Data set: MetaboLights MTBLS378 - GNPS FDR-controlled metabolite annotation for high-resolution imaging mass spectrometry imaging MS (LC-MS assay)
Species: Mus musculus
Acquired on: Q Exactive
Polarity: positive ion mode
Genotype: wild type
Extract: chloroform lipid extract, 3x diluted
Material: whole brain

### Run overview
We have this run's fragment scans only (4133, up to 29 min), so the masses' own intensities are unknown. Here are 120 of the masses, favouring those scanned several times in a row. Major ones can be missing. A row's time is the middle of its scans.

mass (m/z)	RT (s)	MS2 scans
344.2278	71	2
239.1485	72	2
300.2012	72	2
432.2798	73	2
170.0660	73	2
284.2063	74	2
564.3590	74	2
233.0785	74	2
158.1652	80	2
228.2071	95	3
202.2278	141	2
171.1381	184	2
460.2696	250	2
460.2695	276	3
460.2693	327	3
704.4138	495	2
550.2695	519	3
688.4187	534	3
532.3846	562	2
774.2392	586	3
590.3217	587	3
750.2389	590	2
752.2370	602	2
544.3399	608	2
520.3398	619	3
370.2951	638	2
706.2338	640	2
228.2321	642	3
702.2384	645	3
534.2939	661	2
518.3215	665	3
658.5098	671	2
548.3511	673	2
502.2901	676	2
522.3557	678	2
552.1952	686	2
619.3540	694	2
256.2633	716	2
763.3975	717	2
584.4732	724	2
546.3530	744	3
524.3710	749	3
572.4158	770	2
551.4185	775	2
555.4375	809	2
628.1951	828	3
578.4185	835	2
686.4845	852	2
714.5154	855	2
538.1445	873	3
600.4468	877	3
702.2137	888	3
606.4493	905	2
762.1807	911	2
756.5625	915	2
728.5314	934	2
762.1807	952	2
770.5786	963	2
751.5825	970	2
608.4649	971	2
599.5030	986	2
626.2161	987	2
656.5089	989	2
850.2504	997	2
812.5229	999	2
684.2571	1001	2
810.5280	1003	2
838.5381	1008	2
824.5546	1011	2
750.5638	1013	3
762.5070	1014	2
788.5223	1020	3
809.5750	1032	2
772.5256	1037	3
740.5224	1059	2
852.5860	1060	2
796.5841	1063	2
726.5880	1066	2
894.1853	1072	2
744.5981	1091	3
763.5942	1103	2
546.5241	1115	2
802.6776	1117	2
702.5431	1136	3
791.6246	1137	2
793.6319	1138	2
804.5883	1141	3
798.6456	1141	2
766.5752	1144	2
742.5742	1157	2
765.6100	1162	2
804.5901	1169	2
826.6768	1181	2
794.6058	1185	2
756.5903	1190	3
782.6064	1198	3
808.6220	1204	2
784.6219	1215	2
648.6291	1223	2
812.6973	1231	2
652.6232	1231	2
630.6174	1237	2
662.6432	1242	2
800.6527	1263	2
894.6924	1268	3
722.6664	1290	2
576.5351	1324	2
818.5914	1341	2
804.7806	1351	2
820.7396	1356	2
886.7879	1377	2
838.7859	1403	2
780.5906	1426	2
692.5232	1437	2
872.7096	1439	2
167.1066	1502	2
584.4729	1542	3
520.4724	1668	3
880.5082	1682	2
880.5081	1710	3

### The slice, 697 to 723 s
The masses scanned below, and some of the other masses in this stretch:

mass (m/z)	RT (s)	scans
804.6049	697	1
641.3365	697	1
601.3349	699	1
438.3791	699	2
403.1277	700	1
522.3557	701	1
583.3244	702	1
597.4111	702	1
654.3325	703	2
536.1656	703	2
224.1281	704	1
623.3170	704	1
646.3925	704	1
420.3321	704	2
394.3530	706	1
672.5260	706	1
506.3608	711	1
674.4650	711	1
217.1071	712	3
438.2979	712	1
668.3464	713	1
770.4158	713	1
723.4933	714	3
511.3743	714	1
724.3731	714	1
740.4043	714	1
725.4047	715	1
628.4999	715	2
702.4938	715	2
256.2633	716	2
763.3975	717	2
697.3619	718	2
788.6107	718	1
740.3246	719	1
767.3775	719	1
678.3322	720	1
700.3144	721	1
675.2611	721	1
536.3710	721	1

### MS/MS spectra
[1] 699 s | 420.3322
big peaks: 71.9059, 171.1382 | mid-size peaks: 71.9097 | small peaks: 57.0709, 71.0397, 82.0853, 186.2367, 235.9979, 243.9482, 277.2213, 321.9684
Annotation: [M+NH4]+ of C22H42O6; a weak lead is Triethylene glycol bis(2-ethylhexanoate), CCCCC(CC)C(=O)OCCOCCOCCOC(=O)C(CC)CCCC or something close to it.
Structure candidates for C22H42O6 [M+NH4]+, most likely first: Triethylene glycol bis(2-ethylhexanoate), CCCCC(CC)C(=O)OCCOCCOCCOC(=O)C(CC)CCCC, p=17%; 2-[2-[2-(2-ethylhexanoyloxy)ethoxy]ethoxy]ethyl octanoate, CCCCCCCC(=O)OCCOCCOCCOC(=O)C(CC)CCCC, p=4%; other, p=79%
Peak assignments: 171.1382 = C10H19O2+; 57.0709 = C4H9+

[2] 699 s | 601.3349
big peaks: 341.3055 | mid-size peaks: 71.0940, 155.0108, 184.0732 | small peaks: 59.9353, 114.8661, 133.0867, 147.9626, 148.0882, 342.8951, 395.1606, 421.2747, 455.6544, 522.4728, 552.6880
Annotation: A weak lead: LPI 18:0, C27H53O12P, [M+H]+.
Peak assignments: 341.3055 = C21H41O3+; 155.0108 = C3H8O5P+

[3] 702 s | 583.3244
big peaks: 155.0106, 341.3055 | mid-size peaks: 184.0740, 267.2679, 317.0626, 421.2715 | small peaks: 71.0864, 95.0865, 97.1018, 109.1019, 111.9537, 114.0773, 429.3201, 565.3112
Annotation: Likely the lipid LPI 18:0 (C27H53O12P, [M+H-H2O]+).
Peak assignments: 429.3201 = C24H45O6+; 421.2715 = C21H42O6P+; 341.3055 = C21H41O3+; 317.0626 = C9H18O10P+; 267.2679 = C18H35O+; 155.0106 = C3H8O5P+

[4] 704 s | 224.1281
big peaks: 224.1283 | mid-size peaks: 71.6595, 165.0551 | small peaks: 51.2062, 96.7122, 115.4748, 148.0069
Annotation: Ion formula C12H18NO3+; adduct and structure open. This scan alone may not settle the call.

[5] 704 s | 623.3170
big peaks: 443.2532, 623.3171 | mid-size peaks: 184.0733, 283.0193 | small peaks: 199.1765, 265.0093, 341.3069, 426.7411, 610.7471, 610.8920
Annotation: Comes out with scan 2, and the two masses fit one molecule, C27H53O12P, as [M+H]+ there and [M+Na]+ here. Without that clue: Neutral losses: C6H12O6 to 443.2532. Ranked ion formulas (unconfirmed): C31H47N2O11+, score 0.13. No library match.

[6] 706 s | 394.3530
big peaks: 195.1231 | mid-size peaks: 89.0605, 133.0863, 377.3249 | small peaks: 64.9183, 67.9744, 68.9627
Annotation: Ion C21H48NO5+, likely [M+NH4]+ of C21H44O5; structure open.
Structure candidates for C21H44O5 [M+NH4]+, most likely first: 2-[2-[2-(2-tridecoxyethoxy)ethoxy]ethoxy]ethanol, CCCCCCCCCCCCCOCCOCCOCCOCCO, p=13%; 2-[2-[2-[2-(11-methyldodecoxy)ethoxy]ethoxy]ethoxy]ethanol, CC(C)CCCCCCCCCCOCCOCCOCCOCCO, p=3%; other, p=84%
Peak assignments: 377.3249 = C21H45O5+; 195.1231 = C8H19O5+

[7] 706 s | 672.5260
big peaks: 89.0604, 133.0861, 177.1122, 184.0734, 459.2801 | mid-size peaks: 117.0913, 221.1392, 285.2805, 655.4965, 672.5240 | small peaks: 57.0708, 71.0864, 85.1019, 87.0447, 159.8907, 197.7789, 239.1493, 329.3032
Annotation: Fragments with one fitting formula: 133.0861 C6H13O3+, 117.0913 C6H13O2+, 89.0604 C4H9O2+. Commonly read as 133.0861 (polyethylene glycol unit), 89.0604 (polyethylene glycol unit), though other structures fit. No formula scored well. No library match.

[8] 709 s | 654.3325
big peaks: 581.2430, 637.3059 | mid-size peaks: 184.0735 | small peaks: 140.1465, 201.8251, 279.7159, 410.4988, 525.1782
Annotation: Ion C33H54NO8P2+, likely [M+NH4]+ of C33H50O8P2; structure open. This scan alone may not settle the call.
Structure candidates for C33H50O8P2 [M+NH4]+, most likely first: CC(C)(C)c1ccc(OP2(=O)OCC3(CO2)COP(=O)(Oc2ccc(C(C)(C)C)cc2C(C)(C)C)OC3)c(C(C)(C)C)c1, p=32%; CC(C)(C)c1cccc(C(C)(C)C)c1OP1(=O)OCC2(CO1)COP(=O)(Oc1c(C(C)(C)C)cccc1C(C)(C)C)OC2 (in silico), p=4%; other, p=64%
Peak assignments: 637.3059 = C33H51O8P2+; 581.2430 = C29H43O8P2+

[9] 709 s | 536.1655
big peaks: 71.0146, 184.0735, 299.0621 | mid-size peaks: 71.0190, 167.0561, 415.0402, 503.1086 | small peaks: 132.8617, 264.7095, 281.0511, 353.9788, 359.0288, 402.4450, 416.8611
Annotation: Likely siloxane background ion.

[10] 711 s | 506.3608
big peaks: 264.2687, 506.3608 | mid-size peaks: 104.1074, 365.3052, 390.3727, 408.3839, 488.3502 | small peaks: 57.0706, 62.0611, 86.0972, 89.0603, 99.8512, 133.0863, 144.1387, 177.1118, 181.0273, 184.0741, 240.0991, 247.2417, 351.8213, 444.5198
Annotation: Likely the lipid CerP 26:1;O2 (C26H52NO6P, [M+H]+).
Peak assignments: 506.3608 = precursor; 488.3502 = C26H51NO5P+; 408.3839 = C26H50NO2+; 365.3052 = C23H41O3+; 264.2687 = C18H34N+; 240.0991 = C8H19NO5P+; 104.1074 = C5H14NO+

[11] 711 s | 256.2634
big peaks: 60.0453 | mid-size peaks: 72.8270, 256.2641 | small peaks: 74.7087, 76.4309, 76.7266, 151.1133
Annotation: [M+H]+ of C16H33NO; a weak lead is N-tetradecylacetamide, CCCCCCCCCCCCCCNC(C)=O or something close to it. This scan alone may not settle the call.
Peak assignments: 256.2641 = precursor; 60.0453 = C2H6NO+

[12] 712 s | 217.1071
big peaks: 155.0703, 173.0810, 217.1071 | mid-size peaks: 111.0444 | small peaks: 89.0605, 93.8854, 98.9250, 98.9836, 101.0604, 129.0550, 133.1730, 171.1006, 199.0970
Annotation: [M+H]+ of C10H16O5; best candidate, uncertain: Lactone G (AA-DEG), O=C1CCCCC(=O)OCCOCCO1. This scan alone may not settle the call.
Structure candidates for C10H16O5 [M+H]+, most likely first: Lactone G (AA-DEG), O=C1CCCCC(=O)OCCOCCO1, p=58%; other, p=42%
Peak assignments: 217.1071 = precursor; 199.0970 = C10H15O4+; 173.0810 = C8H13O4+; 155.0703 = C8H11O3+; 129.0550 = C6H9O3+; 111.0444 = C6H7O2+; 101.0604 = C5H9O2+; 89.0605 = C4H9O2+

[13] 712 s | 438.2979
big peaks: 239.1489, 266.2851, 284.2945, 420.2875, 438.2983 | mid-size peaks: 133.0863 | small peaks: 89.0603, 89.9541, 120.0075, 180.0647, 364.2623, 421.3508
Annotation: Ion formula C21H45NO6P+; adduct and structure open.
Peak assignments: 438.2983 = precursor; 420.2875 = C21H43NO5P+; 364.2623 = C18H39NO4P+; 284.2945 = C18H38NO+; 266.2851 = C18H36N+; 180.0647 = C9H10NO3+

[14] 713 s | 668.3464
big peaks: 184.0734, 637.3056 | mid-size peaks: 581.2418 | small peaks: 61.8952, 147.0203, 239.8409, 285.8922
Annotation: Neutral losses: CH5N to 637.3056. Ranked ion formulas (unconfirmed): C28H55NNaO15+, score 0.32. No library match.

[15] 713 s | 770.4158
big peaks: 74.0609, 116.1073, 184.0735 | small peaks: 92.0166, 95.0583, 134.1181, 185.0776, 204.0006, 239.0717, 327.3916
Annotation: Fragments with one fitting formula: 134.1181 C6H16NO2+, 116.1073 C6H14NO+. No formula scored well. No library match.

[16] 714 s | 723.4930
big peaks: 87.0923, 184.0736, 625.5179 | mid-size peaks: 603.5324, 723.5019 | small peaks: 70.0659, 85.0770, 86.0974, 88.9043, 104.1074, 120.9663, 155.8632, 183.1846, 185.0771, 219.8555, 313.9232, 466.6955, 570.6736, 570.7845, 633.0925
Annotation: Neutral losses: H3PO4 to 625.5179. Fragments with one fitting formula: 87.0923 C4H11N2+, 70.0659 C4H8N+. Ranked ion formulas (unconfirmed): C36H72N2O10P+, score 0.27. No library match.

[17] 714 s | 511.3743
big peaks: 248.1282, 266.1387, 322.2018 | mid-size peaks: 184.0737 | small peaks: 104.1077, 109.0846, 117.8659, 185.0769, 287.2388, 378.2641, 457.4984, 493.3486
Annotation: Ion C28H51N2O6+, likely [M+NH4]+ of C28H47NO6; structure open.
Peak assignments: 378.2641 = C22H36NO4+; 322.2018 = C18H28NO4+; 266.1387 = C14H20NO4+; 248.1282 = C14H18NO3+; 104.1077 = C5H14NO+

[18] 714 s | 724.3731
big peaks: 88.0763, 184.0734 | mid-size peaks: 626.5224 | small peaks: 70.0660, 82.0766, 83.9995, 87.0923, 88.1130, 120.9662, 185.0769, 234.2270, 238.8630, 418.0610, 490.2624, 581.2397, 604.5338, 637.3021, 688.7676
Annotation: Fragments with one fitting formula: 88.0763 C4H10NO+, 87.0923 C4H11N2+. No formula scored well. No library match.

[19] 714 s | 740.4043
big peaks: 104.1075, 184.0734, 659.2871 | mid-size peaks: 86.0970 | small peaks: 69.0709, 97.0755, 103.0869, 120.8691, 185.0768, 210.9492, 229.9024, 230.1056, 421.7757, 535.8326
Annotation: Fragments with one fitting formula: 104.1075 C5H14NO+, 86.0970 C5H12N+. Commonly read as 104.1075 (choline), though other structures fit. No formula scored well. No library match.

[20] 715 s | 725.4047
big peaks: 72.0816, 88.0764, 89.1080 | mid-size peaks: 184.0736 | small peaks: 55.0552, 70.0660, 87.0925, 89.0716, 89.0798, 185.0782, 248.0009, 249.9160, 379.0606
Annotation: Fragments with one fitting formula: 89.1080 C4H13N2+, 88.0764 C4H10NO+. No formula scored well. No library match.

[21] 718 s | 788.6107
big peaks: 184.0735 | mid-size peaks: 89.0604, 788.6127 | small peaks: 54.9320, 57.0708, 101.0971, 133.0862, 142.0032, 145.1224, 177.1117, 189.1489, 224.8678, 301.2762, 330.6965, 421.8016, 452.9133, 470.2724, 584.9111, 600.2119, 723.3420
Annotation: Fragments with one fitting formula: 145.1224 C8H17O2+, 133.0862 C6H13O3+, 89.0604 C4H9O2+. Commonly read as 89.0604 (polyethylene glycol unit), though other structures fit. No formula scored well. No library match.

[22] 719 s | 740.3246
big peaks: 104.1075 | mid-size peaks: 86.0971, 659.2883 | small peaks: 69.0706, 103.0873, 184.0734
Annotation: Fragments with one fitting formula: 104.1075 C5H14NO+, 86.0971 C5H12N+. Commonly read as 104.1075 (choline), though other structures fit. Ranked ion formulas (unconfirmed): C34H50N3O15+, score 0.14. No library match.

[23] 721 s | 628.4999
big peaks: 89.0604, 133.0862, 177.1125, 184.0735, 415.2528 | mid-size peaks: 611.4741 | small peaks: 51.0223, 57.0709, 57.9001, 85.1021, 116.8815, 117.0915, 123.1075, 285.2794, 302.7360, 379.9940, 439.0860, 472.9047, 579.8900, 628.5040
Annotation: Neutral losses: NH3 to 611.4741. Fragments with one fitting formula: 133.0862 C6H13O3+, 117.0915 C6H13O2+, 89.0604 C4H9O2+. Commonly read as 133.0862 (polyethylene glycol unit), 89.0604 (polyethylene glycol unit), though other structures fit. No formula scored well. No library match. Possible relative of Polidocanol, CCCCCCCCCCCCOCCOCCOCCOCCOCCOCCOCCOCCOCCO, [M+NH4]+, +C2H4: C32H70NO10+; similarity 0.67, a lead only.

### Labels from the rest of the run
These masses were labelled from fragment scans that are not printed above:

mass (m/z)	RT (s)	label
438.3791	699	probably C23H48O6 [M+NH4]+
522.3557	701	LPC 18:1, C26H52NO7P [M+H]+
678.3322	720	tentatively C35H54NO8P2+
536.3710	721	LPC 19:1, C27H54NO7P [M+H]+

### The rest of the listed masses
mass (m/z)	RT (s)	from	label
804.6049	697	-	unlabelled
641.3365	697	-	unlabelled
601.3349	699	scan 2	tentatively LPI 18:0, C27H53O12P [M+H]+
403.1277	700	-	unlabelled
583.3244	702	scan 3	likely LPI 18:0, C27H53O12P [M+H-H2O]+
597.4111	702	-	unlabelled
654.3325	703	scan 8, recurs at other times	probably C33H50O8P2 [M+NH4]+ (perhaps background, or a peak's tail)
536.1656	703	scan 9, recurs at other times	probably a siloxane background ion (perhaps background, or a peak's tail)
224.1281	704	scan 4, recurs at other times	probably C12H18NO3+ (perhaps background, or a peak's tail)
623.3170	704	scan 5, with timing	probably [M+Na]+ of the molecule that gives 601.3349 (tentatively LPI 18:0)
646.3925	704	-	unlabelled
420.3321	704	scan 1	tentatively Triethylene glycol bis(2-ethylhexanoate) or an isomer, C22H42O6 [M+NH4]+, usually a lab contaminant
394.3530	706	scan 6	probably C21H44O5 [M+NH4]+
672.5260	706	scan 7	unlabelled
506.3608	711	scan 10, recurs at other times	likely CerP 26:1;O2, C26H52NO6P [M+H]+, often an added standard (perhaps background, or a peak's tail)
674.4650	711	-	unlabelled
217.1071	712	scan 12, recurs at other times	tentatively Lactone G (AA-DEG), C10H16O5 [M+H]+, usually a lab contaminant (perhaps background, or a peak's tail)
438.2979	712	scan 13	C21H45NO6P+
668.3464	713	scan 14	unlabelled
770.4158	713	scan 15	unlabelled
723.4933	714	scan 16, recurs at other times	unlabelled (perhaps background, or a peak's tail)
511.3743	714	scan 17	probably C28H47NO6 [M+NH4]+
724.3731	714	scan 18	unlabelled
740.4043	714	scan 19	unlabelled
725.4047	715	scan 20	unlabelled
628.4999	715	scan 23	unlabelled
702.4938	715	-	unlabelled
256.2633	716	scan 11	tentatively N-tetradecylacetamide or an isomer, C16H33NO [M+H]+, usually a lab contaminant
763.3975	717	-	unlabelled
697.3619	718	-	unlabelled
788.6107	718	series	probably a PEG-type polymer or detergent, one of a series with steps of C2H4O
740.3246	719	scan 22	unlabelled
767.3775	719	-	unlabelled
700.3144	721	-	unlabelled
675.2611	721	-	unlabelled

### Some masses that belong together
- At 699 s, 2 masses probably come from one molecule, tentatively LPI 18:0 (C27H53O12P): 601.3349 [M+H]+ and 623.3170 [M+Na]+.